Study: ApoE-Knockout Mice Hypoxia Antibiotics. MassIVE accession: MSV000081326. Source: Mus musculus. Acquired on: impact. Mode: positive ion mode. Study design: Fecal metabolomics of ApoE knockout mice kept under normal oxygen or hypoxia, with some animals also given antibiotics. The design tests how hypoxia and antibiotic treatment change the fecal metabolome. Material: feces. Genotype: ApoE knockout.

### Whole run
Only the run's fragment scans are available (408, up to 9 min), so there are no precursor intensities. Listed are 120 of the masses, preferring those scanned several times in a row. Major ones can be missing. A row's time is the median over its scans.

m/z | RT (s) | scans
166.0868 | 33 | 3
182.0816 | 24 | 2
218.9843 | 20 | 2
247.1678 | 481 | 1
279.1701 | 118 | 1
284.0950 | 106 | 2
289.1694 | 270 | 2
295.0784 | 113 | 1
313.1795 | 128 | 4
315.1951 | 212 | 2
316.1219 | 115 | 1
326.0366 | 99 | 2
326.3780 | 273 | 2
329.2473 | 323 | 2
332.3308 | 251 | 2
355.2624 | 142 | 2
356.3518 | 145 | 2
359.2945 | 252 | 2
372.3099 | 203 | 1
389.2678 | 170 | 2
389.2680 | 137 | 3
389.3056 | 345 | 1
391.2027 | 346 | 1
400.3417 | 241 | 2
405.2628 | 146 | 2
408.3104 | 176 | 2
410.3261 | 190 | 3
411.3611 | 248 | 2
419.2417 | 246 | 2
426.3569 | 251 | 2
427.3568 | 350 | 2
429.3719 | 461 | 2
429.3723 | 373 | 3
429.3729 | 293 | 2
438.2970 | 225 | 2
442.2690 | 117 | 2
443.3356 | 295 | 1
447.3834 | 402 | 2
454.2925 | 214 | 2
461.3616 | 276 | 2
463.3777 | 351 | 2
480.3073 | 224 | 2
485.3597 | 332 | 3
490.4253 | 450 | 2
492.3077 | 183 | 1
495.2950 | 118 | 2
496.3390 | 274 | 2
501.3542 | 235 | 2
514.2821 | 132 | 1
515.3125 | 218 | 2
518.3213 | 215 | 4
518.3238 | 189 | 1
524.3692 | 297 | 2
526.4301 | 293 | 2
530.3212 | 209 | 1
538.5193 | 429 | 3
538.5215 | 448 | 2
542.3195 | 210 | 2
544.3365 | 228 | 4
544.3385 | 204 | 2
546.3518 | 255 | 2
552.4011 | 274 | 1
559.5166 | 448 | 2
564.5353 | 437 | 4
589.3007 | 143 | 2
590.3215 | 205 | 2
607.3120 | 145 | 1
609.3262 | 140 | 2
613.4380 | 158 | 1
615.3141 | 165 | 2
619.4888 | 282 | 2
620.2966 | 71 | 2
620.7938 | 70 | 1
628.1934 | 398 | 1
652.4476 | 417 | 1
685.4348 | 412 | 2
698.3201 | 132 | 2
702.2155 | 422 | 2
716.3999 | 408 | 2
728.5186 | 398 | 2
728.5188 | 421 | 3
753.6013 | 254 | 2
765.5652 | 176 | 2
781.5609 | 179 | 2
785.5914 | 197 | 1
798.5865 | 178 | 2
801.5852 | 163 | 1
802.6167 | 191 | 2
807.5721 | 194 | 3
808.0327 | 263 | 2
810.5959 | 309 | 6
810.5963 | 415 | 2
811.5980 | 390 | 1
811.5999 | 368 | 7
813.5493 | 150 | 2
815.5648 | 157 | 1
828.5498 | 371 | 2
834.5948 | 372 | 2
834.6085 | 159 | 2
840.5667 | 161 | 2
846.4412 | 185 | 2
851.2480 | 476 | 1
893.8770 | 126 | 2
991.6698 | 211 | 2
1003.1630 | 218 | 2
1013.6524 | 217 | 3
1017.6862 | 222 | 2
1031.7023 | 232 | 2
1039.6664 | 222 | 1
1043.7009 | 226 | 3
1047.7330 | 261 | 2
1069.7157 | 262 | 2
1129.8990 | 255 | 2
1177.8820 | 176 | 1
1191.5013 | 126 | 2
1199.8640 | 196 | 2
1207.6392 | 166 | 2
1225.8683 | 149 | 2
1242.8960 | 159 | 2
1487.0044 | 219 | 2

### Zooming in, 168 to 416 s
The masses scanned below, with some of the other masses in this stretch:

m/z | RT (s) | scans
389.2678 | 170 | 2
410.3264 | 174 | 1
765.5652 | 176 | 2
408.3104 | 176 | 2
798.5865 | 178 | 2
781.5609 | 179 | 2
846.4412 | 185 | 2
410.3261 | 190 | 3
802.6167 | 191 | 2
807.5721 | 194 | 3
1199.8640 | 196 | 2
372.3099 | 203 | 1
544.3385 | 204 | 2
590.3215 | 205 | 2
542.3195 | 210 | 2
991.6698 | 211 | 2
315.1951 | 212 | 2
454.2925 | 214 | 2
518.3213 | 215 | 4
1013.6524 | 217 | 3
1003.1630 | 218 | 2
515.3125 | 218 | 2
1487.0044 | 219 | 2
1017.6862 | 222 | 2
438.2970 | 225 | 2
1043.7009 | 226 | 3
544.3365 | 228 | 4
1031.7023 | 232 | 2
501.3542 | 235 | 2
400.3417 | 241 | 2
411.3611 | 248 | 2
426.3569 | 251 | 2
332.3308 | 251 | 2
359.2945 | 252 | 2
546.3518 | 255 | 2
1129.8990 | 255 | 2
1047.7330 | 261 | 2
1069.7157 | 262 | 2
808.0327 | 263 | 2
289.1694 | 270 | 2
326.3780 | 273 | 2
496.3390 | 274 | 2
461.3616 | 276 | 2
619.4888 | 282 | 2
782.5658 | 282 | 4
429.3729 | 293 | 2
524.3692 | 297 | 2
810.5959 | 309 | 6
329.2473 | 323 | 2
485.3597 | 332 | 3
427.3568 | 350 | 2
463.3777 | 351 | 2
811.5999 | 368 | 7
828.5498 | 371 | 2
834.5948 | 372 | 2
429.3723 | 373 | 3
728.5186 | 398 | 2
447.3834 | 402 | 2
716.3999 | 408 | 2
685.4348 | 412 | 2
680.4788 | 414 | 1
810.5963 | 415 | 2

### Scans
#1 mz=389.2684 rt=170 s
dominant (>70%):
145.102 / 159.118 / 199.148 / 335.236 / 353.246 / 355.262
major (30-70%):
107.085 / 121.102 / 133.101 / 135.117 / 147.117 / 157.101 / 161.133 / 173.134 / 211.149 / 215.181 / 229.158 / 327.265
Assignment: Composition C24H37O4+; not identified further. Estimated probability 1.00.
Fragment ions:
- 353.246: C24H33O2+ loss of 2 H2O
- 335.236: C24H31O+ loss of 3 H2O
- 229.158: C16H21O+
- 211.149: C16H19+
- 199.148: C15H19+
- 161.133: C12H17+
- 159.118: C12H15+
- 157.101: C12H13+
- 147.117: C11H15+
- 145.102: C11H13+
- 135.117: C10H15+
- 133.101: C10H13+
- 121.102: C9H13+
- 107.085: C8H11+

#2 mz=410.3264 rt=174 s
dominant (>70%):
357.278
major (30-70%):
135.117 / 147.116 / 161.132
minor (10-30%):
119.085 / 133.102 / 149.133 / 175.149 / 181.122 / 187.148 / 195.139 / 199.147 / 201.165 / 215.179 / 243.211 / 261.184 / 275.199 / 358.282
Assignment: Formula C24H40O4, ion [M+NH4]+. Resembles Deoxycholic acid (C12(C)C(O)CC3C(CCC4CC(O)CCC43C)C1CCC2C(C)CCC(=O)O) but not peak for peak; possibly an isomer. Alternative with the same formula: ChenoDeoxyCholic acid (CC(CCC(=O)O)C1CCC2C3C(O)CC4CC(O)CCC4(C)C3CCC12C). Compound class: Steroids and steroid derivatives.
Fragment ions:
- 357.278: C24H37O2+ loss of 2 H2O + NH3
- 215.179: C16H23+
- 201.165: C15H21+
- 195.139: C12H19O2+
- 187.148: C14H19+
- 161.132: C12H17+
- 149.133: C11H17+
- 147.116: C11H15+
- 135.117: C10H15+
- 133.102: C10H13+
- 119.085: C9H11+

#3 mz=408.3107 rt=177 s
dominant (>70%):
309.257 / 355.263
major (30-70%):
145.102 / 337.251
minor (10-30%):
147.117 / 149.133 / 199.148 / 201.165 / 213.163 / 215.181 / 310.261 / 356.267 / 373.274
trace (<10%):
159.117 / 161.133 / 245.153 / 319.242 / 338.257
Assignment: Formula C24H38O4, ion [M+NH4]+. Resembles 12-Ketolithocholic acid (CC(CCC(=O)O)C1CCC2C3CCC4CC(O)CCC4(C)C3CC(=O)C12C) but not peak for peak; possibly an isomer. (Steroids and steroid derivatives).
Fragment ions:
- 373.274: C24H37O3+ loss of H2O + NH3
- 355.263: C24H35O2+ loss of 2 H2O + NH3
- 337.251: C24H33O+
- 309.257: C23H33+
- 215.181: C16H23+
- 213.163: C16H21+
- 199.148: C15H19+
- 161.133: C12H17+
- 159.117: C12H15+
- 149.133: C11H17+
- 147.117: C11H15+
- 145.102: C11H13+

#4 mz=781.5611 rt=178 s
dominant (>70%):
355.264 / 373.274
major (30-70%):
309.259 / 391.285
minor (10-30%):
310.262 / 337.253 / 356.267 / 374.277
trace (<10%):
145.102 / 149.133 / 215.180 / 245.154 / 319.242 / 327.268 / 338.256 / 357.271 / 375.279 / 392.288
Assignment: Appears at about the same time as scan 3, and the two masses fit one molecule, C24H38O4, as [M+NH4]+ there and [2M+H]+ here. That would make the ion C48H77O8+.
Fragment ions:
- 391.285: C24H39O4+
- 373.274: C24H37O3+
- 355.264: C24H35O2+
- 337.253: C24H33O+
- 309.259: C23H33+
- 145.102: C11H13+

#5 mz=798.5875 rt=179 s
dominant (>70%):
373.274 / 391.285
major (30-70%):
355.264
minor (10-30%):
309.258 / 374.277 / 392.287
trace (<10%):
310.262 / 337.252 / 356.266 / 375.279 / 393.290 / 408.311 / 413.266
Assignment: Composition C48H80NO8+; not identified further. Another ion of the same compound would help confirm this. Estimated probability 0.97.
Fragment ions:
- 391.285: C24H39O4+
- 373.274: C24H37O3+
- 355.264: C24H35O2+
- 337.252: C24H33O+
- 309.258: C23H33+

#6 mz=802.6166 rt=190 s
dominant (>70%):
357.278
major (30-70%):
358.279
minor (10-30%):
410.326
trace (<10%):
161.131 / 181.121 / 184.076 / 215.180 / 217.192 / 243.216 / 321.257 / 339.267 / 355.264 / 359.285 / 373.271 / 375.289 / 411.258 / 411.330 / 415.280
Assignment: Composition C48H84NO8+; not identified further. Estimated probability 0.92. Class: Steroids and steroid derivatives. Another ion of the same compound would help confirm this.
Fragment ions:
- 410.326: C24H44NO4+
- 375.289: C24H39O3+
- 357.278: C24H37O2+
- 339.267: C24H35O+

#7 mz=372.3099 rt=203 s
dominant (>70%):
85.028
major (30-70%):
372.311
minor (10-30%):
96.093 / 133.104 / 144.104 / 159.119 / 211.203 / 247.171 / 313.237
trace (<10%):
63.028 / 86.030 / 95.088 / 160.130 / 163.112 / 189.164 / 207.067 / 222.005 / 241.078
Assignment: Composition C21H42NO4+; not identified further. Estimated probability 0.97. Class: Fatty Acyls.
Fragment ions:
- 372.311: C21H42NO4+ (precursor)
- 313.237: C18H33O4+ loss of C3H9N
- 189.164: C14H21+
- 163.112: C11H15O+
- 85.028: C4H5O2+

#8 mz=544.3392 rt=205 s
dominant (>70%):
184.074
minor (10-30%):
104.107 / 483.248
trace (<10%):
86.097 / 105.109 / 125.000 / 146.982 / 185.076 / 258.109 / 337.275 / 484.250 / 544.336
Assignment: Probably LPC 20:4, C28H50NO7P, as [M+H]+. Estimated probability 0.73.
Fragment ions:
- 544.336: C28H51NO7P+ (precursor)
- 184.074: C5H15NO4P+
- 125.000: C2H6O4P+
- 104.107: C5H14NO+
- 86.097: C5H12N+

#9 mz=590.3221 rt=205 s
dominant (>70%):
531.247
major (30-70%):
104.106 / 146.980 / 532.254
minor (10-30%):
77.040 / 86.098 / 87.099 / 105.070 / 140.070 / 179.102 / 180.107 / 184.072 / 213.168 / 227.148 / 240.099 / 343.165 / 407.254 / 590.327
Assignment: Ion formula probably C30H50NNaO7P+. Estimated probability 0.59.
Fragment ions:
- 590.327: C30H50NNaO7P+ (precursor)
- 532.254: C27H42NaO7P+•
- 531.247: C27H41NaO7P+ loss of C3H9N
- 105.070: C8H9+
- 104.106: C5H14NO+

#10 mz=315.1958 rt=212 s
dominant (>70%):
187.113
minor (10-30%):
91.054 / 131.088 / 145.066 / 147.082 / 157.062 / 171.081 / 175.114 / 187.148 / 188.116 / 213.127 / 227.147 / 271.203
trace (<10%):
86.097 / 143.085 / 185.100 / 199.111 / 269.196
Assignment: Composition C20H27O3+; not identified further.

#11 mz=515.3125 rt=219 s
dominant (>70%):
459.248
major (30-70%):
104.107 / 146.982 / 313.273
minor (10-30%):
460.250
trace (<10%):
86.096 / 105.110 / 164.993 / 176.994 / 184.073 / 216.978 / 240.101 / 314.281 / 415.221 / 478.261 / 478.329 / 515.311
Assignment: Low-mass fragments fit 104.107 C5H14NO+, 86.096 C5H12N+.

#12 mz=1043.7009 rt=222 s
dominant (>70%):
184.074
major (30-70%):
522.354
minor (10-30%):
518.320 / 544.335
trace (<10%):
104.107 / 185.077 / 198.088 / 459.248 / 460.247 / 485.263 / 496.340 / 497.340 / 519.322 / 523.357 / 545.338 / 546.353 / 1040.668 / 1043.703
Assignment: Probably LPC 18:1, C26H52NO7P, as [2M+H]+. Another ion of the same compound would help confirm this. Estimated probability 0.85.
Fragment ions:
- 1043.703: C52H105N2O14P2+ (precursor)
- 496.340: C24H51NO7P+
- 184.074: C5H15NO4P+
- 104.107: C5H14NO+

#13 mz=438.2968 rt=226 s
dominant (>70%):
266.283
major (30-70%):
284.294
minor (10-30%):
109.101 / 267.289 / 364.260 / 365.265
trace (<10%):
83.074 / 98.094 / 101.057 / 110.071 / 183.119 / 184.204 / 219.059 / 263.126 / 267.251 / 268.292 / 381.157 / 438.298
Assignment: Probably LPE O-16:1, C21H44NO6P, as [M+H]+. Estimated probability 0.76.
Fragment ions:
- 438.298: C21H45NO6P+ (precursor)
- 364.260: C18H39NO4P+ loss of C3H6O2
- 284.294: C18H38NO+
- 266.283: C18H36N+
- 109.101: C8H13+

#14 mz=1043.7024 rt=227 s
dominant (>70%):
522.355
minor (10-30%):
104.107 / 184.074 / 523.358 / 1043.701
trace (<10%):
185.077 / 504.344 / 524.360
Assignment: Composition C52H105N2O14P2+; not identified further. Some main peaks are unassigned, so the spectrum may be mixed.

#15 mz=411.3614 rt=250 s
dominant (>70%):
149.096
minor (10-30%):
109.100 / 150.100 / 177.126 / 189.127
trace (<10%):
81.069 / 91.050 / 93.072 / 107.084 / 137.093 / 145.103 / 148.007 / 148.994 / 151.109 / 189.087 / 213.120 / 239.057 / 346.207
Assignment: Ion formula probably C29H47O+. Estimated probability 0.79.
Chance of each structure for C29H46O [M+H]+:
- CCCCC1CCC(C2CCC3CC(c4ccc(OCCC)cc4)CCC3C2)CC1 0.04
- CCCCCC1CCC(C2CCC3CC(c4ccc(OCC)cc4)CCC3C2)CC1 0.04
- CCCCCCC1CCC(C2CC=C(CCc3ccc(OCCC)cc3)CC2)CC1 0.04
- none of these 0.88
Fragment ions:
- 189.127: C13H17O+
- 149.096: C10H13O+
- 109.100: C8H13+
- 81.069: C6H9+

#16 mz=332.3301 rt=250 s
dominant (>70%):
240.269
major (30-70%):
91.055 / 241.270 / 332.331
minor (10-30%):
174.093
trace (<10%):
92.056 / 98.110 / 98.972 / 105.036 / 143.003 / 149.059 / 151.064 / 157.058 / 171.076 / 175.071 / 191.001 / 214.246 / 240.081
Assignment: Tentatively Benzyl-dimethyl-tetradecylammonium, CCCCCCCCCCCCCC[N+](C)(C)Cc1ccccc1 or a related isomer (C23H42N, [M]+). Estimated probability 0.54. Class: Benzene and substituted derivatives. This scan alone may not settle the call.
Fragment ions:
- 332.331: C23H42N+ (precursor)
- 240.269: C16H34N+ loss of C7H8
- 91.055: C7H7+

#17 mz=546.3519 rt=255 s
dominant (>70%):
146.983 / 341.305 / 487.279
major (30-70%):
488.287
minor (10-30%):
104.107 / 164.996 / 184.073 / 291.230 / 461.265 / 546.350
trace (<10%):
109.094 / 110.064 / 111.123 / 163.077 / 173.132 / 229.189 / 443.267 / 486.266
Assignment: Likely formula C26H54NO7P ([M+Na]+, ion C26H54NNaO7P+). Estimated probability 0.91. Class: Glycerophospholipids.
Fragment ions:
- 546.350: C26H54NNaO7P+ (precursor)
- 487.279: C23H45NaO7P+ loss of C3H9N
- 461.265: C21H43NaO7P+ loss of C5H11N
- 341.305: C21H41O3+
- 291.230: C17H32NaO2+
- 173.132: C13H17+
- 146.983: C2H5NaO4P+
- 104.107: C5H14NO+

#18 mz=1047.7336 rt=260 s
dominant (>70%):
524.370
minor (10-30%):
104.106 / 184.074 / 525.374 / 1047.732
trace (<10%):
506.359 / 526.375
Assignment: Composition C52H109N2O14P2+; not identified further. Some main peaks are unassigned, so the spectrum may be mixed.

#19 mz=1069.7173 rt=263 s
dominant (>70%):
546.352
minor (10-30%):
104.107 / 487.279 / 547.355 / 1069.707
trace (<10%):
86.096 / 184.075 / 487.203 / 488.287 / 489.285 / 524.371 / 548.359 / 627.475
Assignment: Composition C52H108N2NaO14P2+; not identified further. Some main peaks are unassigned, so the spectrum may be mixed.

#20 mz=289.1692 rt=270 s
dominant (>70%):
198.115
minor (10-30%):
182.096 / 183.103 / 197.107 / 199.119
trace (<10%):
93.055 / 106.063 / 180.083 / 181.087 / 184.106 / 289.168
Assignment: Candidate ion formulas, none certain: C20H21N2+ 0.80. If right, neutral C20H20N2, [M+H]+. If C20H21N2+: fragments: 197.107 C13H13N2+, 182.096 C13H12N+.

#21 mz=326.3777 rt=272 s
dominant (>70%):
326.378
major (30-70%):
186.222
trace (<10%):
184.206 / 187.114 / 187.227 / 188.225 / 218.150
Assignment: Likely Didecyl-dimethylammonium, CCCCCCCCCC[N+](C)(C)CCCCCCCCCC or a close isomer (C22H48N, [M]+). Estimated probability 0.76. Class: Organonitrogen compounds. This scan alone may not settle the call.
Chance of each structure for C22H48N [M]+:
- Didecyl-dimethylammonium, CCCCCCCCCC[N+](C)(C)CCCCCCCCCC 0.27
- none of these 0.73
Fragment ions:
- 326.378: C22H48N+ (precursor)
- 186.222: C12H28N+
- 184.206: C12H26N+

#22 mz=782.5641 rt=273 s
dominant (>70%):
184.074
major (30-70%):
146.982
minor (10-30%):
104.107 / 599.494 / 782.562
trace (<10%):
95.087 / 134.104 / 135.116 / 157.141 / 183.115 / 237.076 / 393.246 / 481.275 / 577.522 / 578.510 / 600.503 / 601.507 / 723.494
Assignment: Ion formula probably C42H82NNaO8P+. Estimated probability 0.88. Class: Glycerophospholipids.
Fragment ions:
- 782.562: C42H82NNaO8P+ (precursor)
- 723.494: C39H73NaO8P+ loss of C3H9N
- 578.510: C34H69NNaO4+
- 237.076: C12H13O5+
- 146.982: C2H5NaO4P+
- 104.107: C5H14NO+

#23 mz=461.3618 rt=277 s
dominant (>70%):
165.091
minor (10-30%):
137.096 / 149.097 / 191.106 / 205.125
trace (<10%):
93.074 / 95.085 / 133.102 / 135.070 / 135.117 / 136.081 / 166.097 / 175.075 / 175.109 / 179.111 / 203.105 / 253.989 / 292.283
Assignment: Likely formula C29H48O4 ([M+H]+, ion C29H49O4+). Estimated probability 0.81. Class: Prenol lipids.
Chance of each structure for C29H48O4 [M+H]+:
- 13'-carboxy-alpha-tocopherol, Cc1c(C)c2c(c(C)c1O)CCC(C)(CCCC(C)CCCC(C)CCCC(C)C(=O)O)O2 0.40
- none of these 0.60
Fragment ions:
- 175.075: C11H11O2+
- 165.091: C10H13O2+
- 149.097: C10H13O+
- 137.096: C9H13O+
- 135.117: C10H15+
- 133.102: C10H13+
- 95.085: C7H11+

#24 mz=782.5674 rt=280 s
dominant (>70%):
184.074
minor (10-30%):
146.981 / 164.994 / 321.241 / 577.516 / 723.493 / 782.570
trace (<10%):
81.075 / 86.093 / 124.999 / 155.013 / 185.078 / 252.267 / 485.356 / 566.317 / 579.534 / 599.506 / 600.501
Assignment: Likely formula C44H80NO8P ([M+H]+, ion C44H81NO8P+). Estimated probability 0.76. Class: Glycerophospholipids.
Fragment ions:
- 782.570: C44H81NO8P+ (precursor)
- 723.493: C41H72O8P+ loss of C3H9N
- 600.501: C38H66NO4+
- 579.534: C37H71O4+
- 252.267: C17H34N+
- 184.074: C5H15NO4P+
- 164.994: C4H6O5P+
- 124.999: C2H6O4P+

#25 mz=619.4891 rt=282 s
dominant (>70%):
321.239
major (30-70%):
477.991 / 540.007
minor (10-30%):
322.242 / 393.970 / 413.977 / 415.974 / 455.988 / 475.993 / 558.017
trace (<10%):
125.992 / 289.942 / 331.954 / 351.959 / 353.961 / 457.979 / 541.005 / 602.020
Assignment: Composition C36H68NaO6+; not identified further. Some main peaks are unassigned, so the spectrum may be mixed.

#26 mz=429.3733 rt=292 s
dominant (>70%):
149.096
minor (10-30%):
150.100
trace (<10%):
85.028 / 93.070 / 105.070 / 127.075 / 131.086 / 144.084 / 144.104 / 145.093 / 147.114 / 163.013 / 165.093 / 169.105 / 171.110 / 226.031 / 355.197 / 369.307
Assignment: Ion formula probably C29H49O2+. This scan alone may not settle the call. Estimated probability 0.74.
Fragment ions:
- 149.096: C10H13O+
- 131.086: C10H11+
- 127.075: C7H11O2+
- 105.070: C8H9+
- 93.070: C7H9+
- 85.028: C4H5O2+

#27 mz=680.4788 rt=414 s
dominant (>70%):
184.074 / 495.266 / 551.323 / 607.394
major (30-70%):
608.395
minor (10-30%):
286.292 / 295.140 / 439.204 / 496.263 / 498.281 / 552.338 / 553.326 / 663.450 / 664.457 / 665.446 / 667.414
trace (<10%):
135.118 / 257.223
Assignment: Composition C42H67NO4P+; not identified further. Estimated probability 0.91.
Fragment ions:
- 607.394: C38H56O4P+ loss of C4H11N
- 552.338: C34H49O4P+•
- 496.263: C29H39NO4P+
- 495.266: C30H40O4P+
- 439.204: C26H32O4P+
- 184.074: C5H15NO4P+
- 135.118: C10H15+

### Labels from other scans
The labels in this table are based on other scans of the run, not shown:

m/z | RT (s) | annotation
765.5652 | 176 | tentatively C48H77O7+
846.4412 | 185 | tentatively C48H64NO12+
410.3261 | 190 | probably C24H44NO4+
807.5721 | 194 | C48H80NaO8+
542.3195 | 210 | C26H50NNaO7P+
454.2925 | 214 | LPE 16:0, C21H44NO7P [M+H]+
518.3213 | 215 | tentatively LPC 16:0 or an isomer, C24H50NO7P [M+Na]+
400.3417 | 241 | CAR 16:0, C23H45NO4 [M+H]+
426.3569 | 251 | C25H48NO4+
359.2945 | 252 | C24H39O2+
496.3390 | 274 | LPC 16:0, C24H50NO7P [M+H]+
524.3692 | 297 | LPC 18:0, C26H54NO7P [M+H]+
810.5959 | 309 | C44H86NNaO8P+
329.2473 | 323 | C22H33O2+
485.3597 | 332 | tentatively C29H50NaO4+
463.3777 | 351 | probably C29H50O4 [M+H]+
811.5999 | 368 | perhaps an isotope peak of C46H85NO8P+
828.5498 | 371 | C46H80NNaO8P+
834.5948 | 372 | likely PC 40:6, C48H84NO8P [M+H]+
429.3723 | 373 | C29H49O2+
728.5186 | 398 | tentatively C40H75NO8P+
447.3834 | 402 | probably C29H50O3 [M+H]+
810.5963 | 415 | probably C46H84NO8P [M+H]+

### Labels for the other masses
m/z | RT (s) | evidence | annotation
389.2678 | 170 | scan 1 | C24H37O4+
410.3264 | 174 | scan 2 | tentatively Deoxycholic acid or an isomer, C24H40O4 [M+NH4]+
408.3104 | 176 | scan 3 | tentatively 12-Ketolithocholic acid or an isomer, C24H38O4 [M+NH4]+
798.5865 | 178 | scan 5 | probably C48H80NO8+
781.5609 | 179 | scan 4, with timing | probably [2M+H]+ of the molecule that gives 408.3104 (tentatively 12-Ketolithocholic acid or an isomer)
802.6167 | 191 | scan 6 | probably C48H84NO8+
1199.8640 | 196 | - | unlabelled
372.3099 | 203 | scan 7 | C21H42NO4+
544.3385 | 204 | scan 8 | likely LPC 20:4, C28H50NO7P [M+H]+
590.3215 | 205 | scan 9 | tentatively C30H50NNaO7P+
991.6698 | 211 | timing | probably [2M+H]+ of the molecule that gives 518.3213 (tentatively LPC 16:0 or an isomer)
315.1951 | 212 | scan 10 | probably C20H27O3+
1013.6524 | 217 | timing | probably [2M+Na]+ of the molecule that gives 518.3213 (tentatively LPC 16:0 or an isomer)
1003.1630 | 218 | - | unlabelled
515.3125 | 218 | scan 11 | unlabelled
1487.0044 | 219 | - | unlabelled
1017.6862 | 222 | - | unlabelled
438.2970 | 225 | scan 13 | likely LPE O-16:1, C21H44NO6P [M+H]+
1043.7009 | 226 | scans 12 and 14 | likely LPC 18:1, C26H52NO7P [2M+H]+
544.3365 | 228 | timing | probably [M+Na]+ of the molecule that gives 1043.7009 (likely LPC 18:1)
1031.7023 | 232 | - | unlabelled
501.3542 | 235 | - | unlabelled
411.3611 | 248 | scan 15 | tentatively C29H47O+
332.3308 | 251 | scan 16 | tentatively Benzyl-dimethyl-tetradecylammonium or an isomer, C23H42N [M]+, usually a lab contaminant
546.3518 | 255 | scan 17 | probably C26H54NO7P [M+Na]+
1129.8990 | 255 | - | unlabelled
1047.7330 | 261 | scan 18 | probably C52H109N2O14P2+ (the spectrum may be mixed)
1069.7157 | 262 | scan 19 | probably C52H108N2NaO14P2+ (the spectrum may be mixed)
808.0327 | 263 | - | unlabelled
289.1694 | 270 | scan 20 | unlabelled
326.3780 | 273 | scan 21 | likely Didecyl-dimethylammonium or an isomer, C22H48N [M]+, usually a lab contaminant
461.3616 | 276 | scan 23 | probably C29H48O4 [M+H]+
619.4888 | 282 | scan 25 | probably C36H68NaO6+ (the spectrum may be mixed)
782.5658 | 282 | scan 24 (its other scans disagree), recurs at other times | probably C44H80NO8P [M+H]+ (perhaps background, or a peak's tail)
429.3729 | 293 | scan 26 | tentatively C29H49O2+
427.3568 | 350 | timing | probably [M+H-2H2O]+ of the molecule that gives 463.3777 (C29H50O4)
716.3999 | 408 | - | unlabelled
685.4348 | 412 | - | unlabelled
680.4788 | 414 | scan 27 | C42H67NO4P+

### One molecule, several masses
- At 176 s, 2 masses probably come from one molecule, tentatively 12-Ketolithocholic acid or an isomer (C24H38O4): 408.3104 [M+NH4]+ and 781.5609 [2M+H]+.
- At 215 s, 3 masses probably come from one molecule, tentatively LPC 16:0 or an isomer (C24H50NO7P): 518.3213 [M+Na]+, 991.6698 [2M+H]+ and 1013.6524 [2M+Na]+.
- At 226 s, 2 masses probably come from one molecule, likely LPC 18:1 (C26H52NO7P): 1043.7009 [2M+H]+ and 544.3365 [M+Na]+.
- At 351 s, 2 masses probably come from one molecule, C29H50O4: 463.3777 [M+H]+ and 427.3568 [M+H-2H2O]+.